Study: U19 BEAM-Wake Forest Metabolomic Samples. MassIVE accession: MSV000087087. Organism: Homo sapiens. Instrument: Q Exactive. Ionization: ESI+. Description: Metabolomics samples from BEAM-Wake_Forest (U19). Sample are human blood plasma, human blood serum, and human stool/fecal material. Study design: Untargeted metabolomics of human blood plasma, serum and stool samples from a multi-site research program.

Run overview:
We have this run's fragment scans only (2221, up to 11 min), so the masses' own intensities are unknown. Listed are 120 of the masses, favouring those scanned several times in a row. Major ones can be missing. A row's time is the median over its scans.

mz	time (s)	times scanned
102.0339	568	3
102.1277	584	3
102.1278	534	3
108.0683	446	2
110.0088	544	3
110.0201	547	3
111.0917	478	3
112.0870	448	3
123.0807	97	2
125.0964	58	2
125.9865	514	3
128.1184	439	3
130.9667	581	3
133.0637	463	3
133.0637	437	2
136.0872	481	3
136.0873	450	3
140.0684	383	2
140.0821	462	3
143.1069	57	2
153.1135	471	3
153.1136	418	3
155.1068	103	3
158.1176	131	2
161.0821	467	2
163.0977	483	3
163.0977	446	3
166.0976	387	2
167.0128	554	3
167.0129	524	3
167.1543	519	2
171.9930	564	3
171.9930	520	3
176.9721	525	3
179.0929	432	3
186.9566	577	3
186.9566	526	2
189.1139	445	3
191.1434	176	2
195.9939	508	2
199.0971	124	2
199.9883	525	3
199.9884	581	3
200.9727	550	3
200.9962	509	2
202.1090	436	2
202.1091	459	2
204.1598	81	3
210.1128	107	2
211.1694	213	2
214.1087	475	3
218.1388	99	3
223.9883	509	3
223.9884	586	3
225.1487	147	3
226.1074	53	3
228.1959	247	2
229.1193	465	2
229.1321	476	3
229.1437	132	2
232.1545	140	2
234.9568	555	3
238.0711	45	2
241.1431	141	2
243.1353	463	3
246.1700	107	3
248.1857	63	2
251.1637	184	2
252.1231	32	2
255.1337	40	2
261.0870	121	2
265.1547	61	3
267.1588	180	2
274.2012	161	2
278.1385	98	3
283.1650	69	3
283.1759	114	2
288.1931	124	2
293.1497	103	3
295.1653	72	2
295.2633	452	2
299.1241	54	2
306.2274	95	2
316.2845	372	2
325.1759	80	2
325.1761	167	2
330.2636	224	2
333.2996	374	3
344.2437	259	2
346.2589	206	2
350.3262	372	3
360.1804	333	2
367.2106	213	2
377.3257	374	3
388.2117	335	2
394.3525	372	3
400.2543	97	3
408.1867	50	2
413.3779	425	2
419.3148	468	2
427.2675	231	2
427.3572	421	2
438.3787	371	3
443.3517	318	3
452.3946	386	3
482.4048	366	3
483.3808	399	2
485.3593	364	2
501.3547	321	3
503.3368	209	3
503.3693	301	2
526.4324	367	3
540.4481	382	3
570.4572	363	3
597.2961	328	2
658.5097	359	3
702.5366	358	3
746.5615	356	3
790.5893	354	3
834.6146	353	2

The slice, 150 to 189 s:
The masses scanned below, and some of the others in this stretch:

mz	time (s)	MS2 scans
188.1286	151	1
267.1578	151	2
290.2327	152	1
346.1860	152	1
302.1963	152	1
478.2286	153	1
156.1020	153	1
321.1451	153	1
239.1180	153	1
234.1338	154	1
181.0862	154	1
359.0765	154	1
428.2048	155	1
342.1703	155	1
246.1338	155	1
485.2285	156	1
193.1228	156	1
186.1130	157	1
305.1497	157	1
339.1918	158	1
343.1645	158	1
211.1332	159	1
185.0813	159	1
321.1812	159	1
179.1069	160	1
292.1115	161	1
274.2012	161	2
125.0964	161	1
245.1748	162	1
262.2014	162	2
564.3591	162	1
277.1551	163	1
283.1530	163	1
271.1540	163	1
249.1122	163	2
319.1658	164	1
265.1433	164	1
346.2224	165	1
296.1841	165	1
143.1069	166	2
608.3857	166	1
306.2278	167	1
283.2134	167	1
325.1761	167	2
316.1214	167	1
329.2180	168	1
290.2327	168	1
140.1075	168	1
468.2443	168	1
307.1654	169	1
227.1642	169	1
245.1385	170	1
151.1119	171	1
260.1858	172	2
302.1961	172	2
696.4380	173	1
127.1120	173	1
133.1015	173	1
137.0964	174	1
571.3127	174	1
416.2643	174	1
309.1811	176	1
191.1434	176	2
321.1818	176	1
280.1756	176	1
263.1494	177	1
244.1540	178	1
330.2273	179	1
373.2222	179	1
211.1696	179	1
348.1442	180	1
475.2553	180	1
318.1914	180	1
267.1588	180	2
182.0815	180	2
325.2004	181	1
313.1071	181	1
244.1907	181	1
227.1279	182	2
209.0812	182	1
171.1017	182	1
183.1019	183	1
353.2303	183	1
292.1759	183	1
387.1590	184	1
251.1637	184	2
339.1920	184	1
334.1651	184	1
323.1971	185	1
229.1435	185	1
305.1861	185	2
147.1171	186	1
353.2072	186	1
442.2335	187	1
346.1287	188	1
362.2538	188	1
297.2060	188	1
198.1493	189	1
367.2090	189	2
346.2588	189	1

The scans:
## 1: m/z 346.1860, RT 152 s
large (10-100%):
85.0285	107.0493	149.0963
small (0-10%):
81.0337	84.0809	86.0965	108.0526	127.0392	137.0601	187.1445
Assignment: The ion is C16H28NO7+. Likely class: Fatty Acyls.
Fragment ions:
81.0337 C5H5O+
85.0285 C4H5O2+
107.0493 C7H7O+
127.0392 C6H7O3+
137.0601 C8H9O2+
149.0963 C10H13O+ (loss of C6H15NO6)

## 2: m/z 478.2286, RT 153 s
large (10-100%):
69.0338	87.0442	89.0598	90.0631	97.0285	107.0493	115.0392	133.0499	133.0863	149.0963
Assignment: The ion is C21H36NO11+.
Fragment ions:
69.0338 C4H5O+
87.0442 C4H7O2+
89.0598 C4H9O2+
97.0285 C5H5O2+
107.0493 C7H7O+
115.0392 C5H7O3+
133.0499 C5H9O4+
133.0863 C6H13O3+
149.0963 C10H13O+

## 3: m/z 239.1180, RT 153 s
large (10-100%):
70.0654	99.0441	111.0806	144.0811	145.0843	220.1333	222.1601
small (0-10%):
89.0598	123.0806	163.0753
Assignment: Tentative composition C15H15N2O+. The call may need more than this one scan.
Fragment ions:
70.0654 C4H8N+ (loss of C11H7NO)
111.0806 C7H11O+ (loss of C8H4N2)
123.0806 C8H11O+ (loss of C7H4N2)
144.0811 C10H10N+ (loss of C5H5NO)

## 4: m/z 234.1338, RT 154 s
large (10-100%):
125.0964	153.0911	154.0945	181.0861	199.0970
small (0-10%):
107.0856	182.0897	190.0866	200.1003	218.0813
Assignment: C10H20NO5+; most likely C10H16O5 as [M+NH4]+. No structure assigned.
Fragment ions:
125.0964 C8H13O+ (loss of C2H7NO4)
153.0911 C9H13O2+
181.0861 C10H13O3+ (loss of 2 H2O + NH3)
199.0970 C10H15O4+ (loss of H2O + NH3)

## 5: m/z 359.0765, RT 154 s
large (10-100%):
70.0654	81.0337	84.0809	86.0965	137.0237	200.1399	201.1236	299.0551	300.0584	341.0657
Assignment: Ranked ion formulas (unconfirmed): C10H21N2O8P2+ 0.15. Neutral losses: H2O to 341.0657, C2H4O2 to 299.0551. Low-mass fragments fit 86.0965 C5H12N+, 84.0809 C5H10N+, 81.0337 C5H5O+, 70.0654 C4H8N+. Possible markers: 86.0965 (leucine or isoleucine immonium), 84.0809 (lysine or pipecolate immonium), 70.0654 (proline immonium).

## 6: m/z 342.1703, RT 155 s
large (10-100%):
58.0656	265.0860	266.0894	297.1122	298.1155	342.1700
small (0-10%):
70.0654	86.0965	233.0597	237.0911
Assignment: C20H24NO4+; most likely C20H24NO4 as [M]+. No structure assigned.
Fragment ions:
58.0656 C3H8N+
70.0654 C4H8N+
86.0965 C5H12N+
237.0911 C16H13O2+ (loss of C4H11NO2)
265.0860 C17H13O3+
297.1122 C18H17O4+ (loss of C2H7N)
342.1700 precursor

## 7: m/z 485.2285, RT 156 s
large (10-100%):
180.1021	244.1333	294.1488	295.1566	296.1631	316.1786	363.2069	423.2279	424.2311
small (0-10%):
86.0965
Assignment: Low-mass fragments fit 86.0965 C5H12N+.

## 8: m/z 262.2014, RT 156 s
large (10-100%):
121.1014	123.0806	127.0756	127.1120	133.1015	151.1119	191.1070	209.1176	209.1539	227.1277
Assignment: C13H28NO4+; most likely C13H24O4 as [M+NH4]+. No structure assigned.
Fragment ions:
121.1014 C9H13+
123.0806 C8H11O+
127.0756 C7H11O2+
127.1120 C8H15O+ (loss of C5H13NO3)
133.1015 C10H13+
151.1119 C10H15O+
209.1539 C13H21O2+ (loss of 2 H2O + NH3)

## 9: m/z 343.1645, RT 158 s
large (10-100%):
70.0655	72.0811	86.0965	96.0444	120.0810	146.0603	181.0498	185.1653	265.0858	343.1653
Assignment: Ranked ion formulas (unconfirmed): C19H23N2O4+ 0.26. Low-mass fragments fit 120.0810 C8H10N+, 96.0444 C5H6NO+, 86.0965 C5H12N+, 72.0811 C4H10N+, 70.0655 C4H8N+. Possible markers: 120.0810 (phenylalanine immonium), 86.0965 (leucine or isoleucine immonium), 70.0655 (proline immonium).

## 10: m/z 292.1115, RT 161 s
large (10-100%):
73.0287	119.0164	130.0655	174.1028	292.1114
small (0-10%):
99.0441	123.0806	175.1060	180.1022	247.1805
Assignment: Tentative composition C14H18N3O2S+.
Fragment ions:
73.0287 C3H5O2+
99.0441 C5H7O2+ (loss of C9H11N3S)
119.0164 C4H7O2S+ (loss of C10H11N3)
123.0806 C8H11O+ (loss of C6H7N3OS)
130.0655 C9H8N+ (loss of C5H10N2O2S)
174.1028 C10H12N3+ (loss of C4H6O2S)
180.1022 C10H14NO2+ (loss of C4H4N2S)
292.1114 precursor

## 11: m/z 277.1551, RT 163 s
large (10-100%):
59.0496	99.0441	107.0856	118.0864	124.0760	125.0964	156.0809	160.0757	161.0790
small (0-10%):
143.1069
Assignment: Tentative composition C15H21N2O3+.
Fragment ions:
59.0496 C3H7O+
99.0441 C5H7O2+ (loss of C10H14N2O)
107.0856 C8H11+ (loss of C7H10N2O3)
118.0864 C5H12NO2+ (loss of C10H9NO)
124.0760 C7H10NO+ (loss of C8H11NO2)
125.0964 C8H13O+ (loss of C7H8N2O2)
143.1069 C8H15O2+ (loss of C7H6N2O)
156.0809 C11H10N+ (loss of C4H11NO3)
160.0757 C10H10NO+ (loss of C5H11NO2)

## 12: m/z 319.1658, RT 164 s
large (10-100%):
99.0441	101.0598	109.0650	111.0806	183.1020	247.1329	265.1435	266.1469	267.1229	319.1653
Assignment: Tentative composition C17H23N2O4+. This scan alone may not settle the call.
Fragment ions:
99.0441 C5H7O2+
101.0598 C5H9O2+
109.0650 C7H9O+
111.0806 C7H11O+
183.1020 C10H15O3+ (loss of C7H8N2O)
247.1329 C15H19O3+ (loss of C2H4N2O)
265.1435 C15H21O4+ (loss of C2H2N2)
319.1653 precursor

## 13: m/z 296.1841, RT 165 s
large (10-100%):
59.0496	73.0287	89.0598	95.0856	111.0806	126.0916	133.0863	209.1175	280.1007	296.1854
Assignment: Tentative composition C14H27NNaO4+. Another ion of the same compound would help confirm this.
Fragment ions:
59.0496 C3H7O+
73.0287 C3H5O2+
95.0856 C7H11+
111.0806 C7H11O+ (loss of C7H16NNaO3)
126.0916 C7H12NO+ (loss of C7H15NaO3)
209.1175 C12H17O3+
296.1854 precursor

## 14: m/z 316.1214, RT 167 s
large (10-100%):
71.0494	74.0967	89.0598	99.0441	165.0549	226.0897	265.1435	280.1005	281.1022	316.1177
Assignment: C14H22NO5S+; most likely C14H21NO5S as [M+H]+. No structure assigned.
Fragment ions:
71.0494 C4H7O+
74.0967 C4H12N+
89.0598 C4H9O2+
99.0441 C5H7O2+
165.0549 C9H9O3+ (loss of C5H13NO2S)
226.0897 C11H16NO2S+ (loss of C3H6O3)
280.1005 C14H18NO3S+ (loss of 2 H2O)

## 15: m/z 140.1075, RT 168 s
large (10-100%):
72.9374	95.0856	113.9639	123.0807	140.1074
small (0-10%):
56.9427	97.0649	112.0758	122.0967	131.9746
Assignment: Tentative composition C8H14NO+.

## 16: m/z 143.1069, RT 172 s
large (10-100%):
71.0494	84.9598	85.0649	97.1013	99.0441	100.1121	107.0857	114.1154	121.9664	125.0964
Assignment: The ion is C8H15O2+.
Fragment ions:
71.0494 C4H7O+ (loss of C4H8O)
85.0649 C5H9O+ (loss of C3H6O)
97.1013 C7H13+ (loss of CH2O2)
99.0441 C5H7O2+ (loss of C3H8)
107.0857 C8H11+ (loss of 2 H2O)
125.0964 C8H13O+ (loss of H2O)

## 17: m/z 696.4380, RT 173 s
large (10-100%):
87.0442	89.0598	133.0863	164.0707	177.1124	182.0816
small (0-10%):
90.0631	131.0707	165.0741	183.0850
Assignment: The ion is C30H66NO16+.
Fragment ions:
87.0442 C4H7O2+
89.0598 C4H9O2+
133.0863 C6H13O3+
164.0707 C9H10NO2+
177.1124 C8H17O4+
182.0816 C9H12NO3+

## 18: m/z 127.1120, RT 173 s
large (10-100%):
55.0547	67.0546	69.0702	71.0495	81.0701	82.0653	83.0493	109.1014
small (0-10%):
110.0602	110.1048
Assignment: The ion is C8H15O+.
Fragment ions:
55.0547 C4H7+ (loss of C4H8O)
67.0546 C5H7+ (loss of C3H8O)
69.0702 C5H9+ (loss of C3H6O)
71.0495 C4H7O+ (loss of C4H8)
81.0701 C6H9+ (loss of C2H6O)
83.0493 C5H7O+ (loss of C3H8)
109.1014 C8H13+ (loss of H2O)

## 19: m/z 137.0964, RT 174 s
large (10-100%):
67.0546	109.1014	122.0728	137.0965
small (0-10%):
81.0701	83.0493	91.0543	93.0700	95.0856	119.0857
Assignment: The ion is C9H13O+.
Fragment ions:
67.0546 C5H7+ (loss of C4H6O)
81.0701 C6H9+ (loss of C3H4O)
83.0493 C5H7O+ (loss of C4H6)
91.0543 C7H7+ (loss of C2H6O)
93.0700 C7H9+ (loss of C2H4O)
95.0856 C7H11+ (loss of C2H2O)
109.1014 C8H13+ (loss of CO)
119.0857 C9H11+ (loss of H2O)
122.0728 C8H10O+•
137.0965 precursor

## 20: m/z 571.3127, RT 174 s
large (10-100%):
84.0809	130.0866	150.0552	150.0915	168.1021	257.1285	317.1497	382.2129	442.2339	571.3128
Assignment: Ranked ion formulas (unconfirmed): C30H43N4O7+ 0.34. Low-mass fragments fit 150.0915 C9H12NO+, 130.0866 C6H12NO2+, 84.0809 C5H10N+. Possible markers: 84.0809 (lysine or pipecolate immonium).

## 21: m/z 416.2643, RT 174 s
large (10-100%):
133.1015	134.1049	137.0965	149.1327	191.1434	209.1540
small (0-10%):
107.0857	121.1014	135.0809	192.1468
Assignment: C21H38NO7+; most likely C21H34O7 as [M+NH4]+. No structure assigned.
Fragment ions:
107.0857 C8H11+
121.1014 C9H13+
133.1015 C10H13+
135.0809 C9H11O+
137.0965 C9H13O+
149.1327 C11H17+
191.1434 C13H19O+
209.1540 C13H21O2+

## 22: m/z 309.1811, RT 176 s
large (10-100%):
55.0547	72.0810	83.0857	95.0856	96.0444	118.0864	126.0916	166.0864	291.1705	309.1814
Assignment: The ion is C16H25N2O4+.
Fragment ions:
55.0547 C4H7+
72.0810 C4H10N+
83.0857 C6H11+
95.0856 C7H11+
96.0444 C5H6NO+
118.0864 C5H12NO2+ (loss of C11H13NO2)
126.0916 C7H12NO+ (loss of C9H13NO3)
166.0864 C9H12NO2+ (loss of C7H13NO2)
291.1705 C16H23N2O3+ (loss of H2O)
309.1814 precursor

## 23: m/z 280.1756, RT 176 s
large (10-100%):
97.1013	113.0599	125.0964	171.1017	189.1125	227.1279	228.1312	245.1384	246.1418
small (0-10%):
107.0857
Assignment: C12H26NO6+; most likely C12H22O6 as [M+NH4]+. No structure assigned.
Fragment ions:
97.1013 C7H13+ (loss of C5H13NO6)
107.0857 C8H11+
113.0599 C6H9O2+
125.0964 C8H13O+
171.1017 C9H15O3+
189.1125 C9H17O4+ (loss of C3H9NO2)
227.1279 C12H19O4+ (loss of 2 H2O + NH3)
245.1384 C12H21O5+ (loss of H2O + NH3)

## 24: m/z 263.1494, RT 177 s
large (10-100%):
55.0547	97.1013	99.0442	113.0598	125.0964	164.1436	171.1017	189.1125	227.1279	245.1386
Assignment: Appears at about the same time as scan 23, and the two masses fit one molecule, C12H22O6, as [M+NH4]+ there and [M+H]+ here. The ion is then C12H23O6+.
Fragment ions:
55.0547 C4H7+
97.1013 C7H13+ (loss of C5H10O6)
99.0442 C5H7O2+ (loss of C7H16O4)
113.0598 C6H9O2+ (loss of C6H14O4)
125.0964 C8H13O+ (loss of C4H10O5)
171.1017 C9H15O3+ (loss of C3H8O3)
189.1125 C9H17O4+ (loss of C3H6O2)
227.1279 C12H19O4+ (loss of 2 H2O)
245.1386 C12H21O5+ (loss of H2O)

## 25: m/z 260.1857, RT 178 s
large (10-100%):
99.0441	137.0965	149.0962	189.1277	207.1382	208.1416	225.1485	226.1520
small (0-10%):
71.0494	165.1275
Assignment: C13H26NO4+; most likely C13H22O4 as [M+NH4]+. No structure assigned.
Fragment ions:
71.0494 C4H7O+ (loss of C9H19NO3)
99.0441 C5H7O2+ (loss of C8H19NO2)
137.0965 C9H13O+
149.0962 C10H13O+
165.1275 C11H17O+
189.1277 C13H17O+
207.1382 C13H19O2+ (loss of 2 H2O + NH3)
225.1485 C13H21O3+ (loss of H2O + NH3)

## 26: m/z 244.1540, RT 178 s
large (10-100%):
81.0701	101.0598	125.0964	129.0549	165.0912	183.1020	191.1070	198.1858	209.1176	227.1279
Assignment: Tentative composition C12H22NO4+. This scan alone may not settle the call.
Fragment ions:
81.0701 C6H9+ (loss of C6H13NO4)
101.0598 C5H9O2+ (loss of C7H13NO2)
125.0964 C8H13O+ (loss of C4H9NO3)
129.0549 C6H9O3+ (loss of C6H13NO)
165.0912 C10H13O2+
183.1020 C10H15O3+ (loss of C2H7NO)
191.1070 C12H15O2+ (loss of 2 H2O + NH3)
209.1176 C12H17O3+ (loss of H2O + NH3)
227.1279 C12H19O4+ (loss of NH3)

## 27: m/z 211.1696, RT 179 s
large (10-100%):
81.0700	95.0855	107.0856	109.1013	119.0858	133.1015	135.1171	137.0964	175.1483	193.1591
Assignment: The ion is C13H23O2+.
Fragment ions:
81.0700 C6H9+ (loss of C7H14O2)
95.0855 C7H11+ (loss of C6H12O2)
107.0856 C8H11+ (loss of C5H12O2)
109.1013 C8H13+ (loss of C5H10O2)
133.1015 C10H13+
135.1171 C10H15+ (loss of C3H8O2)
137.0964 C9H13O+ (loss of C4H10O)
175.1483 C13H19+ (loss of 2 H2O)
193.1591 C13H21O+ (loss of H2O)

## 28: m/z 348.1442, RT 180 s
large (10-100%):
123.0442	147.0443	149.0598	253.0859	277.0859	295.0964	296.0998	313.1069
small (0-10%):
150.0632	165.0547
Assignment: C18H22NO6+; most likely C18H18O6 as [M+NH4]+. No structure assigned.
Fragment ions:
123.0442 C7H7O2+
147.0443 C9H7O2+
149.0598 C9H9O2+ (loss of C9H13NO4)
165.0547 C9H9O3+ (loss of C9H13NO3)
253.0859 C16H13O3+
277.0859 C18H13O3+
295.0964 C18H15O4+ (loss of 2 H2O + NH3)
313.1069 C18H17O5+ (loss of H2O + NH3)
Structure candidates for C18H18O6 [M+NH4]+, most likely first:
O=C(O)CC(c1cccc(O)c1)C(CC(=O)O)c1cccc(O)c1 (in silico) 12%
O=C(O)CCc1ccc(Oc2cc(CCC(=O)O)ccc2O)cc1 4%
not listed 84%

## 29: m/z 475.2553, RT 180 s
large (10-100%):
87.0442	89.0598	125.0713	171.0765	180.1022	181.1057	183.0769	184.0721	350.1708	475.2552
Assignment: Ranked ion formulas (unconfirmed): C24H35N4O6+ 0.34. Low-mass fragments fit 171.0765 C7H11N2O3+, 125.0713 C6H9N2O+, 89.0598 C4H9O2+, 87.0442 C4H7O2+. Possible markers: 89.0598 (polyethylene glycol unit).

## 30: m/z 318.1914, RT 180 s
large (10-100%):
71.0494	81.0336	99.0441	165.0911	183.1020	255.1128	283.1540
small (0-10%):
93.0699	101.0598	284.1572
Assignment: C15H28NO6+; most likely C15H24O6 as [M+NH4]+. No structure assigned.
Fragment ions:
71.0494 C4H7O+
81.0336 C5H5O+
93.0699 C7H9+
99.0441 C5H7O2+
101.0598 C5H9O2+
165.0911 C10H13O2+
183.1020 C10H15O3+ (loss of C5H13NO3)
283.1540 C15H23O5+ (loss of H2O + NH3)

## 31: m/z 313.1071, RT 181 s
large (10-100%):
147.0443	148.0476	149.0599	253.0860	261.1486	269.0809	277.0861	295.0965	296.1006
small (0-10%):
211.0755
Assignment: Elutes with scan 28, and the two masses fit one molecule, C18H18O6, as [M+NH4]+ there and [M+H-H2O]+ here. So this ion is probably C18H17O5+.
Fragment ions:
147.0443 C9H7O2+ (loss of C9H10O3)
149.0599 C9H9O2+ (loss of C9H8O3)
211.0755 C14H11O2+ (loss of C4H6O3)
253.0860 C16H13O3+ (loss of C2H4O2)
269.0809 C16H13O4+ (loss of C2H4O)
277.0861 C18H13O3+ (loss of 2 H2O)
295.0965 C18H15O4+ (loss of H2O)

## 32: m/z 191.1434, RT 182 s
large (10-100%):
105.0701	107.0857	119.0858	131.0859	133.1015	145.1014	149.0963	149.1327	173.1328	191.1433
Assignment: The ion is C13H19O+.
Fragment ions:
105.0701 C8H9+ (loss of C5H10O)
107.0857 C8H11+ (loss of C5H8O)
119.0858 C9H11+ (loss of C4H8O)
131.0859 C10H11+ (loss of C3H8O)
133.1015 C10H13+ (loss of C3H6O)
145.1014 C11H13+ (loss of C2H6O)
149.0963 C10H13O+ (loss of C3H6)
149.1327 C11H17+ (loss of C2H2O)
173.1328 C13H17+ (loss of H2O)
191.1433 precursor

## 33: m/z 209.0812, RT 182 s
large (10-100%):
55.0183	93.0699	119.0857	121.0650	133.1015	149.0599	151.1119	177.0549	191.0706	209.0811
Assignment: The ion is C11H13O4+.
Fragment ions:
55.0183 C3H3O+ (loss of C8H10O3)
93.0699 C7H9+ (loss of C4H4O4)
119.0857 C9H11+ (loss of C2H2O4)
121.0650 C8H9O+ (loss of C3H4O3)
149.0599 C9H9O2+ (loss of C2H4O2)
177.0549 C10H9O3+ (loss of CH4O)
191.0706 C11H11O3+ (loss of H2O)
209.0811 precursor

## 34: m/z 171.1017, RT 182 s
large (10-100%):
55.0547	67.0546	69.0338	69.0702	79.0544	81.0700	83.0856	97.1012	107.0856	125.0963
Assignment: The ion is C9H15O3+. Likely class: Lactones.
Fragment ions:
55.0547 C4H7+ (loss of C5H8O3)
67.0546 C5H7+ (loss of C4H8O3)
69.0338 C4H5O+ (loss of C5H10O2)
69.0702 C5H9+ (loss of C4H6O3)
79.0544 C6H7+ (loss of C3H8O3)
81.0700 C6H9+ (loss of C3H6O3)
83.0856 C6H11+ (loss of C3H4O3)
97.1012 C7H13+ (loss of C2H2O3)
107.0856 C8H11+ (loss of CH2O2 + H2O)
125.0963 C8H13O+ (loss of CH2O2)

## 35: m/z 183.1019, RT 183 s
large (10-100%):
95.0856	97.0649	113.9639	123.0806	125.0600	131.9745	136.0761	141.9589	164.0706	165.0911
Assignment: C10H15O3+; most likely C10H14O3 as [M+H]+. No structure assigned. Much of the strong signal is not assigned to this ion.

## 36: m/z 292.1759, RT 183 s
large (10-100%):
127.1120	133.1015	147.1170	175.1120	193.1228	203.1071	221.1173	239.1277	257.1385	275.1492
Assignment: Tentative composition C13H26NO6+.
Fragment ions:
127.1120 C8H15O+ (loss of C5H11NO5)
133.1015 C10H13+
147.1170 C11H15+
175.1120 C12H15O+
193.1228 C12H17O2+
203.1071 C13H15O2+
221.1173 C13H17O3+
239.1277 C13H19O4+ (loss of 2 H2O + NH3)
257.1385 C13H21O5+ (loss of H2O + NH3)
275.1492 C13H23O6+ (loss of NH3)

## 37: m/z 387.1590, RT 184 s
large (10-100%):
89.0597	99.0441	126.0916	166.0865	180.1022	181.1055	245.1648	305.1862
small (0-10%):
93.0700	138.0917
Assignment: Tentative composition C17H27N2O6S+.
Fragment ions:
89.0597 C4H9O2+
93.0700 C7H9+
99.0441 C5H7O2+
126.0916 C7H12NO+
138.0917 C8H12NO+
166.0865 C9H12NO2+
180.1022 C10H14NO2+
245.1648 C15H21N2O+ (loss of C2H6O5S)
305.1862 C17H25N2O3+ (loss of H2O3S)
Structure candidates for C17H26N2O6S [M+H]+, most likely first:
Cc1ccc(S(=O)(=O)NCC2OC(CO)C(O)C2N2CCOCC2)cc1 20%
not listed 80%

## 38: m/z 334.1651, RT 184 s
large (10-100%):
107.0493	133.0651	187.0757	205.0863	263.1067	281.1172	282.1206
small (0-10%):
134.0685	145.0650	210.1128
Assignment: C18H24NO5+; most likely C18H20O5 as [M+NH4]+. No structure assigned.
Fragment ions:
107.0493 C7H7O+
133.0651 C9H9O+
145.0650 C10H9O+ (loss of C8H15NO4)
187.0757 C12H11O2+ (loss of C6H13NO3)
205.0863 C12H13O3+ (loss of C6H11NO2)
210.1128 C11H16NO3+ (loss of C7H8O2)
263.1067 C18H15O2+
281.1172 C18H17O3+ (loss of 2 H2O + NH3)

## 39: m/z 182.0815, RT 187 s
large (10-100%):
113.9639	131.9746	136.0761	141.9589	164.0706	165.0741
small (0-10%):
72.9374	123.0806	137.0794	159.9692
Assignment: C9H12NO3+; most likely C9H11NO3 as [M+H]+. No structure assigned.
Fragment ions:
123.0806 C8H11O+ (loss of CHNO2)
136.0761 C8H10NO+ (loss of CH2O2)
164.0706 C9H10NO2+ (loss of H2O)

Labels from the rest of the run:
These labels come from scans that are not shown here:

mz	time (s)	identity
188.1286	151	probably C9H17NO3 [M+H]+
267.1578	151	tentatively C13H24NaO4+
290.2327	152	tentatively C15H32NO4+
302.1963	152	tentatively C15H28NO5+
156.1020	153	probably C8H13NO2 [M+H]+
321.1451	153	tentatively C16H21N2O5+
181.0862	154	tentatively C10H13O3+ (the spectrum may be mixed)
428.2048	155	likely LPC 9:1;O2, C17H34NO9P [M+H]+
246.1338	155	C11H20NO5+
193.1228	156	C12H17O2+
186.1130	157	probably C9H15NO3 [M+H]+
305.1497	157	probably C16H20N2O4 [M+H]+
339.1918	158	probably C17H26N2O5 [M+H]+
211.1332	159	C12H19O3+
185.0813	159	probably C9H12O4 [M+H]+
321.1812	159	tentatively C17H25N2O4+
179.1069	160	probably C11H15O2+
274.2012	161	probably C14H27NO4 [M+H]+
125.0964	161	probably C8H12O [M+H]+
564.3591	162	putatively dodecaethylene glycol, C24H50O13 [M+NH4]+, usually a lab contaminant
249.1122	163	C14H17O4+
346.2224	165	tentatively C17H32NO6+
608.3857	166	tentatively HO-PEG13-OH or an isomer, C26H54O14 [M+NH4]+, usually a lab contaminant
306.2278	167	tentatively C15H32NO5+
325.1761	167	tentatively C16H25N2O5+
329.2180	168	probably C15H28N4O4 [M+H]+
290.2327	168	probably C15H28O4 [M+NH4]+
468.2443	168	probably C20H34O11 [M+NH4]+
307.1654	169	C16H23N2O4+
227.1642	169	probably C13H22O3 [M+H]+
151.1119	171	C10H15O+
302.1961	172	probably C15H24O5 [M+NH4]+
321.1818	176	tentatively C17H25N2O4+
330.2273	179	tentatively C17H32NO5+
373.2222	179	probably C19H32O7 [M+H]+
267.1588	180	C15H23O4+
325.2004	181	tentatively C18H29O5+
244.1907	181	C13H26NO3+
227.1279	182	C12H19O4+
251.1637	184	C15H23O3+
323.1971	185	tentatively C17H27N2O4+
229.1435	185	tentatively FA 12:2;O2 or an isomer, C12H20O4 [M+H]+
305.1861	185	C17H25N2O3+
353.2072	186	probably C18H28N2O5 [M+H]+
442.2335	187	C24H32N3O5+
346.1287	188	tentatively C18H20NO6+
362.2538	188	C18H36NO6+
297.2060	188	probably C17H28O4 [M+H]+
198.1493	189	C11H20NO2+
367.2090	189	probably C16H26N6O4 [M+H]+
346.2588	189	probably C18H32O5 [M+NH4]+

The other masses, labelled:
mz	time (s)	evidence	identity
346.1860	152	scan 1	C16H28NO7+
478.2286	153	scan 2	C21H36NO11+
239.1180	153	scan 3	tentatively C15H15N2O+
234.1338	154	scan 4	probably C10H16O5 [M+NH4]+
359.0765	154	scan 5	unknown
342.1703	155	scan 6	probably C20H24NO4 [M]+
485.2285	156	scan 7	unknown
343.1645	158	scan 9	unknown
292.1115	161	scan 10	tentatively C14H18N3O2S+
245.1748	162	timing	probably [M+H]+ of the molecule that gives 262.2014 (C13H24O4)
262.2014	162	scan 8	probably C13H24O4 [M+NH4]+
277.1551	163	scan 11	tentatively C15H21N2O3+
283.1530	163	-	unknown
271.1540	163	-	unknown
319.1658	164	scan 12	tentatively C17H23N2O4+
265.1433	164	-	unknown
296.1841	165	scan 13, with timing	probably [M+Na]+ of the molecule that gives 274.2012 (C14H27NO4)
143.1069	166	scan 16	C8H15O2+
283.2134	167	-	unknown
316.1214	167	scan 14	probably C14H21NO5S [M+H]+
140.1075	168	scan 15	tentatively C8H14NO+
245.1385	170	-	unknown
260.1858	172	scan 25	probably C13H22O4 [M+NH4]+
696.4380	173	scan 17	C30H66NO16+, in a PEG-type series, so probably a contaminant
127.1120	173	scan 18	C8H15O+
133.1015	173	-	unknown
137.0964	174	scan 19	C9H13O+
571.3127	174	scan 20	unknown
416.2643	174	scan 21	probably C21H34O7 [M+NH4]+
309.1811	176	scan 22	C16H25N2O4+
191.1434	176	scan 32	C13H19O+
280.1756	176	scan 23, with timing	probably [M+NH4]+ of the molecule that gives 263.1494 (C12H22O6)
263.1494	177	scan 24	probably C12H22O6 [M+H]+
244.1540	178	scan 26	tentatively C12H22NO4+
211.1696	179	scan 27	C13H23O2+
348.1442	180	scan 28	probably C18H18O6 [M+NH4]+
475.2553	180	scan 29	unknown
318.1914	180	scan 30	probably C15H24O6 [M+NH4]+
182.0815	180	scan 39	probably C9H11NO3 [M+H]+
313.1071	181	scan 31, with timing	probably [M+H-H2O]+ of the molecule that gives 348.1442 (C18H18O6)
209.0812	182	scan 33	C11H13O4+
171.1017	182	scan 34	C9H15O3+
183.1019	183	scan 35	probably C10H14O3 [M+H]+ (the spectrum may be mixed)
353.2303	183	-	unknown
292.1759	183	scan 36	tentatively C13H26NO6+
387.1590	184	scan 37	tentatively C17H27N2O6S+
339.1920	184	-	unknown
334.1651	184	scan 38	probably C18H20O5 [M+NH4]+
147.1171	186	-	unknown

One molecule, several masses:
- At 161 s, 2 masses probably come from one molecule, C14H27NO4: 274.2012 [M+H]+ and 296.1841 [M+Na]+.
- At 162 s, 2 masses probably come from one molecule, C13H24O4: 262.2014 [M+NH4]+ and 245.1748 [M+H]+.
- At 177 s, 2 masses probably come from one molecule, C12H22O6: 263.1494 [M+H]+ and 280.1756 [M+NH4]+.
- At 180 s, 2 masses probably come from one molecule, C18H18O6: 348.1442 [M+NH4]+ and 313.1071 [M+H-H2O]+.